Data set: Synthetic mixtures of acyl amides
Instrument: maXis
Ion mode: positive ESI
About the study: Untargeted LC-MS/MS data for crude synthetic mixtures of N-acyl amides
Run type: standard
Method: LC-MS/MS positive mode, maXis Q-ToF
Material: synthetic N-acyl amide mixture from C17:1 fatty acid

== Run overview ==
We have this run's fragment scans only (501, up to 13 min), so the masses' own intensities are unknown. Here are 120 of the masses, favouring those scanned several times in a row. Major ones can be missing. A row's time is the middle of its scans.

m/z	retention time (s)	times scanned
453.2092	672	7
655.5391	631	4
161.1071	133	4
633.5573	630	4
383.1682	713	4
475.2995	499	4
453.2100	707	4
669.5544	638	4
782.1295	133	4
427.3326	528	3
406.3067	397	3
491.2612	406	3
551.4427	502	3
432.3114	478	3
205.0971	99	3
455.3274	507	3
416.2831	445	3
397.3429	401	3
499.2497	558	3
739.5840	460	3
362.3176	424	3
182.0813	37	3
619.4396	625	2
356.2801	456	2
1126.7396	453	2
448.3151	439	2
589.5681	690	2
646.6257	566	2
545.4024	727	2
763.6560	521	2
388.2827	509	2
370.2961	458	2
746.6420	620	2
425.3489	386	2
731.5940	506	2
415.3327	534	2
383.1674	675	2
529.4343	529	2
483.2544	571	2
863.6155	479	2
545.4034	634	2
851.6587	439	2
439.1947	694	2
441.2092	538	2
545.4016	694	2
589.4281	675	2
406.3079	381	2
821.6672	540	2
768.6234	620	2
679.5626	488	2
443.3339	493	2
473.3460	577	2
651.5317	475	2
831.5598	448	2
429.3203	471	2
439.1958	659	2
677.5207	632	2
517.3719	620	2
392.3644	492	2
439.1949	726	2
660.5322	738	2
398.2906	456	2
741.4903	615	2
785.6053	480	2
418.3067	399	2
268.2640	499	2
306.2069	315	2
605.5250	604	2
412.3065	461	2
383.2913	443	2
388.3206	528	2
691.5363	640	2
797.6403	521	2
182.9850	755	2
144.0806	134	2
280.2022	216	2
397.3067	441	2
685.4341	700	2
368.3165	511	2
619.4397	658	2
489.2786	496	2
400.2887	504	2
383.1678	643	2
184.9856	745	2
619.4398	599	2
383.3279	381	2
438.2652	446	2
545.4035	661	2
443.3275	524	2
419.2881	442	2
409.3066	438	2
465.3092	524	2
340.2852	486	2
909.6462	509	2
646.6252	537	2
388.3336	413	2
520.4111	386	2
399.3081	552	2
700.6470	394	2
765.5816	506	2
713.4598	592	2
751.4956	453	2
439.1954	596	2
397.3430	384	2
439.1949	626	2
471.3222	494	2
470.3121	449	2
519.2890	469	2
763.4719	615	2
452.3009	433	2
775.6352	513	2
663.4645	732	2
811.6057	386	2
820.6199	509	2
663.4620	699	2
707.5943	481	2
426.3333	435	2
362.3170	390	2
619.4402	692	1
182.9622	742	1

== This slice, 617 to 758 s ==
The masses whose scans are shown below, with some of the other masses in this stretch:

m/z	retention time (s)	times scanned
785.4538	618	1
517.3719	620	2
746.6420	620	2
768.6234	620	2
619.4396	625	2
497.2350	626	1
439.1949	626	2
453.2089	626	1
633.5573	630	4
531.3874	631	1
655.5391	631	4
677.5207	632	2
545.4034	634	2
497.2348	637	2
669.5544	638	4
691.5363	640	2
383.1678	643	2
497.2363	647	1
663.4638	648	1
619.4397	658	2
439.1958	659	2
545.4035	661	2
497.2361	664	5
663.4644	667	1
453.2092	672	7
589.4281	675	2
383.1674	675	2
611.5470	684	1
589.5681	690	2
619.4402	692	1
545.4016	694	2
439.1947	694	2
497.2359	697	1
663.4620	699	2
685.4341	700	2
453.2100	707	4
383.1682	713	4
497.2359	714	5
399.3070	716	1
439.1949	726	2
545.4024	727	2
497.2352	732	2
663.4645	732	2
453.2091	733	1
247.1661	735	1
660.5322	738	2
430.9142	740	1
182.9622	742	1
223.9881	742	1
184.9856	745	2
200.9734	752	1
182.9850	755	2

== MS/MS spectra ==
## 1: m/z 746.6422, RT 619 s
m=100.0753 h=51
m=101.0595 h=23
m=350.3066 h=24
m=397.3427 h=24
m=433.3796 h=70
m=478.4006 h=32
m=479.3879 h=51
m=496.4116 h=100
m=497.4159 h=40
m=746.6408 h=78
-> Not annotated.

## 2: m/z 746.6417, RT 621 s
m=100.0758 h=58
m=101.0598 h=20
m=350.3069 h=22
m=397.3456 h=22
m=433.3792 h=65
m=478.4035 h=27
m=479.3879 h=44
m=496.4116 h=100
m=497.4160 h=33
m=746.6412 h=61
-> By mass alone: 101.0598 C5H9O2+, 100.0758 C5H10NO+.

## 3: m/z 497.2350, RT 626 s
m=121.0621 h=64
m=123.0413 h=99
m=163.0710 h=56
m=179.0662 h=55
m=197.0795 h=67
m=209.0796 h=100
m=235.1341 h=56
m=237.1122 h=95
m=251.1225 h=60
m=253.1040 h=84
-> Tentative composition C23H38NaO10+. A better scan would help confirm this.

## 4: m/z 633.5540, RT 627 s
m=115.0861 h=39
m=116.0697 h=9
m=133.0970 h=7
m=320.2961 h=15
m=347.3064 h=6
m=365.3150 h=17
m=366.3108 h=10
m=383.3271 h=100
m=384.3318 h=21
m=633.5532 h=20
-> By mass alone: 133.0970 C5H13N2O2+, 116.0697 C5H10NO2+, 115.0861 C5H11N2O+.

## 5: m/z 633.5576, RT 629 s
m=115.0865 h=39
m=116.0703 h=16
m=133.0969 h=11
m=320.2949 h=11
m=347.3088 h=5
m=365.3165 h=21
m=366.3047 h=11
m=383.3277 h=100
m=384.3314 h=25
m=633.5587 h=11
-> Tentative formulas, best first: C39H73N2O4+ 0.73. Assuming C39H73N2O4+: peaks explained: 383.3277 C22H43N2O3+, 365.3165 C22H41N2O2+, 320.2949 C21H38NO+, 133.0969 C5H13N2O2+, 116.0703 C5H10NO2+, 115.0865 C5H11N2O+.

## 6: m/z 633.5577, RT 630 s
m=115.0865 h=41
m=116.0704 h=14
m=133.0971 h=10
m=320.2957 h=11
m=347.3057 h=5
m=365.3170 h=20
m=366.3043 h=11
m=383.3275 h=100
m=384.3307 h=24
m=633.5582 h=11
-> Tentative formulas, best first: C39H73N2O4+ 0.88. Top candidate: [M+H]+ of C39H72N2O4. Assuming C39H73N2O4+: fragments: 383.3275 C22H43N2O3+, 365.3170 C22H41N2O2+, 347.3057 C22H39N2O+, 320.2957 C21H38NO+, 133.0971 C5H13N2O2+, 116.0704 C5H10NO2+, 115.0865 C5H11N2O+.

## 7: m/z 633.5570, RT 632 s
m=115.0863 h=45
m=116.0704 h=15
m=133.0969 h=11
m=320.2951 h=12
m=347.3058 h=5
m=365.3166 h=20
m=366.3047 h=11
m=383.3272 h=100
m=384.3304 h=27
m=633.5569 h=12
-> Formula only (level 4): C39H72N2O4, [M+H]+.
Peak assignments:
- 115.0863: C5H11N2O+
- 116.0704: C5H10NO2+
- 133.0969: C5H13N2O2+
- 320.2951: C21H38NO+
- 347.3058: C22H39N2O+
- 365.3166: C22H41N2O2+
- 383.3272: C22H43N2O3+
- 633.5569: C39H73N2O4+ (precursor)

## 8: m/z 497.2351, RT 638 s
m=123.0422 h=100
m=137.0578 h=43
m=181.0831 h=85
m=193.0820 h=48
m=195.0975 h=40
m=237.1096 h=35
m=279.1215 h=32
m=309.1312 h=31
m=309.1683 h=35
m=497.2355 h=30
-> Likely formula C23H38O10 ([M+Na]+, ion C23H38NaO10+). A better scan would help confirm this.
Peak assignments:
- 123.0422: C5H8NaO2+
- 137.0578: C6H10NaO2+
- 181.0831: C8H14NaO3+
- 237.1096: C11H18NaO4+
- 279.1215: C15H19O5+

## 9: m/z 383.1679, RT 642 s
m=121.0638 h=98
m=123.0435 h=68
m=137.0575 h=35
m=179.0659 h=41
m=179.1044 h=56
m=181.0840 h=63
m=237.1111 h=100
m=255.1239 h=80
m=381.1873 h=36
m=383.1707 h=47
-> Likely formula C17H28O8 ([M+Na]+, ion C17H28NaO8+).
Peak assignments:
- 121.0638: C8H9O+
- 123.0435: C7H7O2+
- 137.0575: C6H10NaO2+
- 179.1044: C9H16NaO2+
- 181.0840: C8H14NaO3+
- 237.1111: C13H17O4+
- 383.1707: C17H28NaO8+ (precursor)

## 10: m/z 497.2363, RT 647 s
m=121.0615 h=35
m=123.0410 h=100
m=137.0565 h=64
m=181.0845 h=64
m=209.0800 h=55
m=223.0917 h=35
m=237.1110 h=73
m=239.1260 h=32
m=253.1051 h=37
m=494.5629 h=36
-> Tentative composition C23H38NaO10+.
Peak assignments:
- 121.0615: C6H10NaO+
- 123.0410: C5H8NaO2+
- 137.0565: C6H10NaO2+
- 209.0800: C11H13O4+
- 237.1110: C13H17O4+
- 239.1260: C11H20NaO4+
- 253.1051: C11H18NaO5+

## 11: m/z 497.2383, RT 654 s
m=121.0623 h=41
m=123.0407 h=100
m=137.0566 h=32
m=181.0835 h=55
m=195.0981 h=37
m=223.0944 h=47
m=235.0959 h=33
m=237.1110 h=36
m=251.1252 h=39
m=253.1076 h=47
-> Tentative composition C23H38NaO10+.
Peak assignments:
- 121.0623: C6H10NaO+
- 123.0407: C5H8NaO2+
- 137.0566: C6H10NaO2+
- 181.0835: C8H14NaO3+
- 195.0981: C9H16NaO3+
- 223.0944: C10H16NaO4+
- 235.0959: C13H15O4+
- 237.1110: C13H17O4+
- 251.1252: C12H20NaO4+
- 253.1076: C13H17O5+

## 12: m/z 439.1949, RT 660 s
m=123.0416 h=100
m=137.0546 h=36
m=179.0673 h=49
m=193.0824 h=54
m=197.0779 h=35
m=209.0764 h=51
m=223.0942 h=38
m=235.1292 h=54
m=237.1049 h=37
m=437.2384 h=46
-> Tentative composition C20H32NaO9+. This spectrum alone may not be enough to confirm it.
Peak assignments:
- 123.0416: C5H8NaO2+
- 179.0673: C8H12NaO3+
- 193.0824: C9H14NaO3+
- 197.0779: C8H14NaO4+
- 223.0942: C10H16NaO4+
- 235.1292: C12H20NaO3+

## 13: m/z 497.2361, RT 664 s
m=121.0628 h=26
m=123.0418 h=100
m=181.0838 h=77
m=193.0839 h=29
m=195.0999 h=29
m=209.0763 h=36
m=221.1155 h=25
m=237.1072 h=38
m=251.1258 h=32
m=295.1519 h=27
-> Tentative composition C23H38NaO10+.
Peak assignments:
- 121.0628: C6H10NaO+
- 123.0418: C5H8NaO2+
- 181.0838: C8H14NaO3+
- 193.0839: C9H14NaO3+
- 195.0999: C9H16NaO3+
- 221.1155: C11H18NaO3+
- 251.1258: C12H20NaO4+

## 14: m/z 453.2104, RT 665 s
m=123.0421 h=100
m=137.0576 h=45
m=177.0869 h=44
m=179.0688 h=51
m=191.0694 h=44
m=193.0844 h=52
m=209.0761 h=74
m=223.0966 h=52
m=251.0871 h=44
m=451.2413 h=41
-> Tentative composition C21H34NaO9+. A better scan would help confirm this.
Peak assignments:
- 123.0421: C5H8NaO2+
- 137.0576: C6H10NaO2+
- 191.0694: C11H11O3+
- 223.0966: C12H15O4+

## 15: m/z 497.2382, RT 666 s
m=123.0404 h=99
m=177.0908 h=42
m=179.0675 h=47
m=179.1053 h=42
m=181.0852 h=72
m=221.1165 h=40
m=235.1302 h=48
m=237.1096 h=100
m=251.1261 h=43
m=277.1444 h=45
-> Likely formula C23H38O10 ([M+Na]+, ion C23H38NaO10+). A better scan would help confirm this.
Peak assignments:
- 177.0908: C11H13O2+
- 179.0675: C8H12NaO3+
- 181.0852: C10H13O3+
- 221.1165: C13H17O3+
- 235.1302: C12H20NaO3+
- 237.1096: C11H18NaO4+
- 277.1444: C16H21O4+

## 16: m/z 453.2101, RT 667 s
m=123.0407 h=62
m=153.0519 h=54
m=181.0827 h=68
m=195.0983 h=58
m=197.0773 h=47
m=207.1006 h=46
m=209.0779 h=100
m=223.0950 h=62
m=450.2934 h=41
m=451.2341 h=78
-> Tentative composition C21H34NaO9+.
Peak assignments:
- 123.0407: C5H8NaO2+
- 153.0519: C6H10NaO3+
- 181.0827: C8H14NaO3+
- 195.0983: C9H16NaO3+
- 197.0773: C8H14NaO4+
- 207.1006: C12H15O3+
- 209.0779: C9H14NaO4+

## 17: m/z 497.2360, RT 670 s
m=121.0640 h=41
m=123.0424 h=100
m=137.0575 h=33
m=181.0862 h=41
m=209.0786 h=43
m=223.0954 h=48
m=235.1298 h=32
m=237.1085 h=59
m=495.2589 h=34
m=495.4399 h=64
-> Tentative composition C23H38NaO10+.
Peak assignments:
- 121.0640: C8H9O+
- 123.0424: C5H8NaO2+
- 137.0575: C6H10NaO2+
- 181.0862: C10H13O3+
- 209.0786: C9H14NaO4+
- 223.0954: C12H15O4+
- 235.1298: C12H20NaO3+
- 237.1085: C11H18NaO4+

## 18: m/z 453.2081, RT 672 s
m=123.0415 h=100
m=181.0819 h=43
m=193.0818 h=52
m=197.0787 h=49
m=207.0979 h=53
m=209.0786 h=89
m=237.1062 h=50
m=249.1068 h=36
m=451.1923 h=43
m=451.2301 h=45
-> Likely formula C21H34O9 ([M+Na]+, ion C21H34NaO9+).
Peak assignments:
- 123.0415: C5H8NaO2+
- 197.0787: C8H14NaO4+
- 207.0979: C10H16NaO3+
- 209.0786: C9H14NaO4+

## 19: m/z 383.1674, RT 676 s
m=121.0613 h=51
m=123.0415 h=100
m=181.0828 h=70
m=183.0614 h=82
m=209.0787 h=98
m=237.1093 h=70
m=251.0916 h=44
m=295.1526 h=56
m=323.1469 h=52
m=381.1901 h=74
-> Tentative composition C17H28NaO8+.
Peak assignments:
- 121.0613: C6H10NaO+
- 123.0415: C5H8NaO2+
- 181.0828: C8H14NaO3+
- 209.0787: C9H14NaO4+
- 237.1093: C11H18NaO4+
- 323.1469: C15H24NaO6+

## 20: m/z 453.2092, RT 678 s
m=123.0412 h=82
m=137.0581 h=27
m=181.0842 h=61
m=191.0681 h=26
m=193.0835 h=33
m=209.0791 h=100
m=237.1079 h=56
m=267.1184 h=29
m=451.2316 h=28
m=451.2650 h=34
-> Tentative composition C21H34NaO9+. A better scan would help confirm this.
Peak assignments:
- 123.0412: C5H8NaO2+
- 181.0842: C8H14NaO3+
- 191.0681: C9H12NaO3+
- 193.0835: C9H14NaO3+
- 209.0791: C9H14NaO4+
- 267.1184: C12H20NaO5+

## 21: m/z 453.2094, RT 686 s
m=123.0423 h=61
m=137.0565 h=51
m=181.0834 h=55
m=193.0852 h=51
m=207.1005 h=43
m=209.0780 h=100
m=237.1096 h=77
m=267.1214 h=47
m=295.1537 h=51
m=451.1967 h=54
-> Tentative composition C21H34NaO9+. A better scan would help confirm this.
Peak assignments:
- 123.0423: C5H8NaO2+
- 137.0565: C6H10NaO2+
- 181.0834: C8H14NaO3+
- 193.0852: C11H13O3+
- 207.1005: C12H15O3+
- 209.0780: C9H14NaO4+
- 237.1096: C11H18NaO4+
- 267.1214: C14H19O5+
- 295.1537: C16H23O5+

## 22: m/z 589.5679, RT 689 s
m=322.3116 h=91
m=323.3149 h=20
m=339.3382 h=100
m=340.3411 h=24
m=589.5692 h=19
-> Tentative formulas, best first: C38H73N2O2+ 0.67. Top candidate: [M+H]+ of C38H72N2O2. Assuming C38H73N2O2+: assigned product ions: 339.3382 C21H43N2O+, 322.3116 C21H40NO+.

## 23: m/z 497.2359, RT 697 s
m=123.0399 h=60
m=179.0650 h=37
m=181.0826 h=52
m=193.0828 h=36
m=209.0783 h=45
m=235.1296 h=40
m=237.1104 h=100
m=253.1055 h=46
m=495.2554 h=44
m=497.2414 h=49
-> Likely formula C23H38O10 ([M+Na]+, ion C23H38NaO10+). A better scan would help confirm this.
Peak assignments:
- 181.0826: C8H14NaO3+
- 193.0828: C9H14NaO3+
- 209.0783: C9H14NaO4+
- 235.1296: C12H20NaO3+

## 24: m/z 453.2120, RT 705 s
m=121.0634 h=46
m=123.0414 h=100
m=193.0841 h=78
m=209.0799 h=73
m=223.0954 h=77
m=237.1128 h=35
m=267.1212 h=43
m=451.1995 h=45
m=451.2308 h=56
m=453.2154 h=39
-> Likely formula C21H34O9 ([M+Na]+, ion C21H34NaO9+).
Peak assignments:
- 123.0414: C5H8NaO2+
- 193.0841: C9H14NaO3+
- 209.0799: C11H13O4+
- 223.0954: C12H15O4+
- 237.1128: C13H17O4+

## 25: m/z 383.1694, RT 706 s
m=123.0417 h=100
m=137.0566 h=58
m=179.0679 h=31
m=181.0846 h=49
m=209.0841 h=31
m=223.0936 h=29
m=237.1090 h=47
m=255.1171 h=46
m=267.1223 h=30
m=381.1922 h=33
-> Tentative composition C17H28NaO8+.
Peak assignments:
- 123.0417: C5H8NaO2+
- 137.0566: C6H10NaO2+
- 179.0679: C8H12NaO3+
- 181.0846: C10H13O3+
- 223.0936: C10H16NaO4+
- 237.1090: C11H18NaO4+
- 267.1223: C14H19O5+

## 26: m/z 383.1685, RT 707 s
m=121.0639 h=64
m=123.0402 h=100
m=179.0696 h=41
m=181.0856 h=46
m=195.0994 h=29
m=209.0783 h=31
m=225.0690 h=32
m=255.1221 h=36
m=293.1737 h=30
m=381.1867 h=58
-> Tentative composition C17H28NaO8+.
Peak assignments:
- 121.0639: C8H9O+
- 179.0696: C10H11O3+
- 181.0856: C10H13O3+
- 195.0994: C9H16NaO3+
- 209.0783: C9H14NaO4+
- 255.1221: C13H19O5+

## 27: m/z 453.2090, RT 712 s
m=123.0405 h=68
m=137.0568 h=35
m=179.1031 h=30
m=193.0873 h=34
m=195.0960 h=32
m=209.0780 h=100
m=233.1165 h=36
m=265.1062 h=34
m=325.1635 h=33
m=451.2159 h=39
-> Tentative composition C21H34NaO9+. A better scan would help confirm this.
Peak assignments:
- 123.0405: C5H8NaO2+
- 137.0568: C6H10NaO2+
- 179.1031: C9H16NaO2+
- 209.0780: C9H14NaO4+
- 233.1165: C14H17O3+
- 265.1062: C14H17O5+

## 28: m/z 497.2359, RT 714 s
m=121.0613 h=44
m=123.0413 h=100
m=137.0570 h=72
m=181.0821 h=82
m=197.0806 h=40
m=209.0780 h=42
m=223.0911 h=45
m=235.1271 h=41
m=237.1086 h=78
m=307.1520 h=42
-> Tentative composition C23H38NaO10+.
Peak assignments:
- 121.0613: C6H10NaO+
- 123.0413: C5H8NaO2+
- 137.0570: C6H10NaO2+
- 197.0806: C10H13O4+
- 209.0780: C9H14NaO4+
- 237.1086: C11H18NaO4+

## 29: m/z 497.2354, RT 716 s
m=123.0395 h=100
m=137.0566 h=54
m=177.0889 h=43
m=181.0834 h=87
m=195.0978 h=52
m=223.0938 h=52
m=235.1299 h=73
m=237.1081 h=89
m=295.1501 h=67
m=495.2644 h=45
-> Likely formula C23H38O10 ([M+Na]+, ion C23H38NaO10+). A better scan would help confirm this.
Peak assignments:
- 137.0566: C6H10NaO2+
- 177.0889: C9H14NaO2+
- 181.0834: C8H14NaO3+
- 195.0978: C9H16NaO3+
- 223.0938: C10H16NaO4+
- 235.1299: C12H20NaO3+
- 237.1081: C11H18NaO4+
- 295.1501: C14H24NaO5+

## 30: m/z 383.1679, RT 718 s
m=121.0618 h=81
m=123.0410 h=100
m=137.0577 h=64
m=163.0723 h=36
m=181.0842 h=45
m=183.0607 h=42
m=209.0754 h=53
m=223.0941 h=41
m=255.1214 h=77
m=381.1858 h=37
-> Likely formula C17H28O8 ([M+Na]+, ion C17H28NaO8+).
Peak assignments:
- 121.0618: C6H10NaO+
- 123.0410: C5H8NaO2+
- 137.0577: C6H10NaO2+
- 163.0723: C8H12NaO2+
- 181.0842: C8H14NaO3+
- 223.0941: C10H16NaO4+
- 255.1214: C13H19O5+

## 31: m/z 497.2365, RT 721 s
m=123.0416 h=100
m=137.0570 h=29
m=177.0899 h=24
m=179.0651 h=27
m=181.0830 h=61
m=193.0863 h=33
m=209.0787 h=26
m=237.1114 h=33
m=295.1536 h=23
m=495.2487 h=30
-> Likely formula C23H38O10 ([M+Na]+, ion C23H38NaO10+).
Peak assignments:
- 123.0416: C5H8NaO2+
- 137.0570: C6H10NaO2+
- 177.0899: C11H13O2+
- 181.0830: C8H14NaO3+
- 193.0863: C11H13O3+
- 209.0787: C9H14NaO4+
- 237.1114: C13H17O4+
- 295.1536: C16H23O5+

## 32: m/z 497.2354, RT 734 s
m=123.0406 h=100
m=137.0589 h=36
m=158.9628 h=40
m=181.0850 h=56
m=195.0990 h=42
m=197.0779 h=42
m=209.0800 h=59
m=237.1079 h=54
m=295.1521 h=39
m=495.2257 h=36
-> Likely formula C23H38O10 ([M+Na]+, ion C23H38NaO10+). A better scan would help confirm this.
Peak assignments:
- 123.0406: C5H8NaO2+
- 137.0589: C8H9O2+
- 181.0850: C10H13O3+
- 195.0990: C9H16NaO3+
- 197.0779: C8H14NaO4+
- 209.0800: C11H13O4+

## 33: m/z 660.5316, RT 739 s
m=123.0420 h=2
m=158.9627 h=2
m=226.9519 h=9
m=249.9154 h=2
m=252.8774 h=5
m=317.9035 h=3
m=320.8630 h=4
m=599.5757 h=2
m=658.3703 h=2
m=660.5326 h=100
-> Likely inorganic or metal-containing ion.

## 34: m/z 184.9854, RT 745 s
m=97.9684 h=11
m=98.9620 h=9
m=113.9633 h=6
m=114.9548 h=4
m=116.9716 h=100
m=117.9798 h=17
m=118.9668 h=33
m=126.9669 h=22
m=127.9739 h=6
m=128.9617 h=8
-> Likely inorganic or metal-containing ion.

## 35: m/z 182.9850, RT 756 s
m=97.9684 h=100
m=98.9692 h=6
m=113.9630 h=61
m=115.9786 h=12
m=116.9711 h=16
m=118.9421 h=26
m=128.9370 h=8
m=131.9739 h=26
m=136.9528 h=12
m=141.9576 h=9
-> Likely inorganic or metal-containing ion.

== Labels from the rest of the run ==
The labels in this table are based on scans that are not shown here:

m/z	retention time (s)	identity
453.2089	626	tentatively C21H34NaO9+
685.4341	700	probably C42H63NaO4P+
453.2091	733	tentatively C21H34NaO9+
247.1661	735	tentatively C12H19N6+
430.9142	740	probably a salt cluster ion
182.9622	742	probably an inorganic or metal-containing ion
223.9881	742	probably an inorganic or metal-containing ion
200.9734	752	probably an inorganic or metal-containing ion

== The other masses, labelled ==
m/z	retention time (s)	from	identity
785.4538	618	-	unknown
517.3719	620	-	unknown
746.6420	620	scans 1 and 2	unknown
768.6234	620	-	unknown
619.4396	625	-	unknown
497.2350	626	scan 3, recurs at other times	tentatively C23H38NaO10+ (perhaps background, or a peak's tail)
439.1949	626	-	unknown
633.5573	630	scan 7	probably C39H72N2O4 [M+H]+
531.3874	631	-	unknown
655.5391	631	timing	probably [M+Na]+ of the molecule that gives 633.5573 (C39H72N2O4)
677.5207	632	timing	probably [M+2Na-H]+ of the molecule that gives 633.5573 (C39H72N2O4)
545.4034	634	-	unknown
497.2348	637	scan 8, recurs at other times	probably C23H38O10 [M+Na]+ (perhaps background, or a peak's tail)
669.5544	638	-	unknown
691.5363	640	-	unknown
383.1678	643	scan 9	probably C17H28O8 [M+Na]+
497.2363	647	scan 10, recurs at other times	tentatively C23H38NaO10+ (perhaps background, or a peak's tail)
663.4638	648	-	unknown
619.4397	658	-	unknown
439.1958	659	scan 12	tentatively C20H32NaO9+
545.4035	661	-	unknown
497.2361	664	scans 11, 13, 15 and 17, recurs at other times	probably C23H38O10 [M+Na]+ (perhaps background, or a peak's tail)
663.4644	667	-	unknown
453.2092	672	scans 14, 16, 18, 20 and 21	probably C21H34O9 [M+Na]+
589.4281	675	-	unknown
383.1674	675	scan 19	tentatively C17H28NaO8+
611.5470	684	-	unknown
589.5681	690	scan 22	unknown
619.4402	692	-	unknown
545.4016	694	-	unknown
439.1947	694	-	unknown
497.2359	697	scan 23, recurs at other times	probably C23H38O10 [M+Na]+ (perhaps background, or a peak's tail)
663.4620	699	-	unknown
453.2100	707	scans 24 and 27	probably C21H34O9 [M+Na]+
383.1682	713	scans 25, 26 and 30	probably C17H28O8 [M+Na]+
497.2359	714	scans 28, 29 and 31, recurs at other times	probably C23H38O10 [M+Na]+ (perhaps background, or a peak's tail)
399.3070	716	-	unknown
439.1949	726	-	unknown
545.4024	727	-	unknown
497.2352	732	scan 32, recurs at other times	probably C23H38O10 [M+Na]+ (perhaps background, or a peak's tail)
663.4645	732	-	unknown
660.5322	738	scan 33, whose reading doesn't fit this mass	unknown
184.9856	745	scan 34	probably an inorganic or metal-containing ion
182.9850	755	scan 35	probably an inorganic or metal-containing ion

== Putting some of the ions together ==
- At 630 s, 3 masses probably come from one molecule, C39H72N2O4: 633.5573 [M+H]+, 655.5391 [M+Na]+ and 677.5207 [M+2Na-H]+.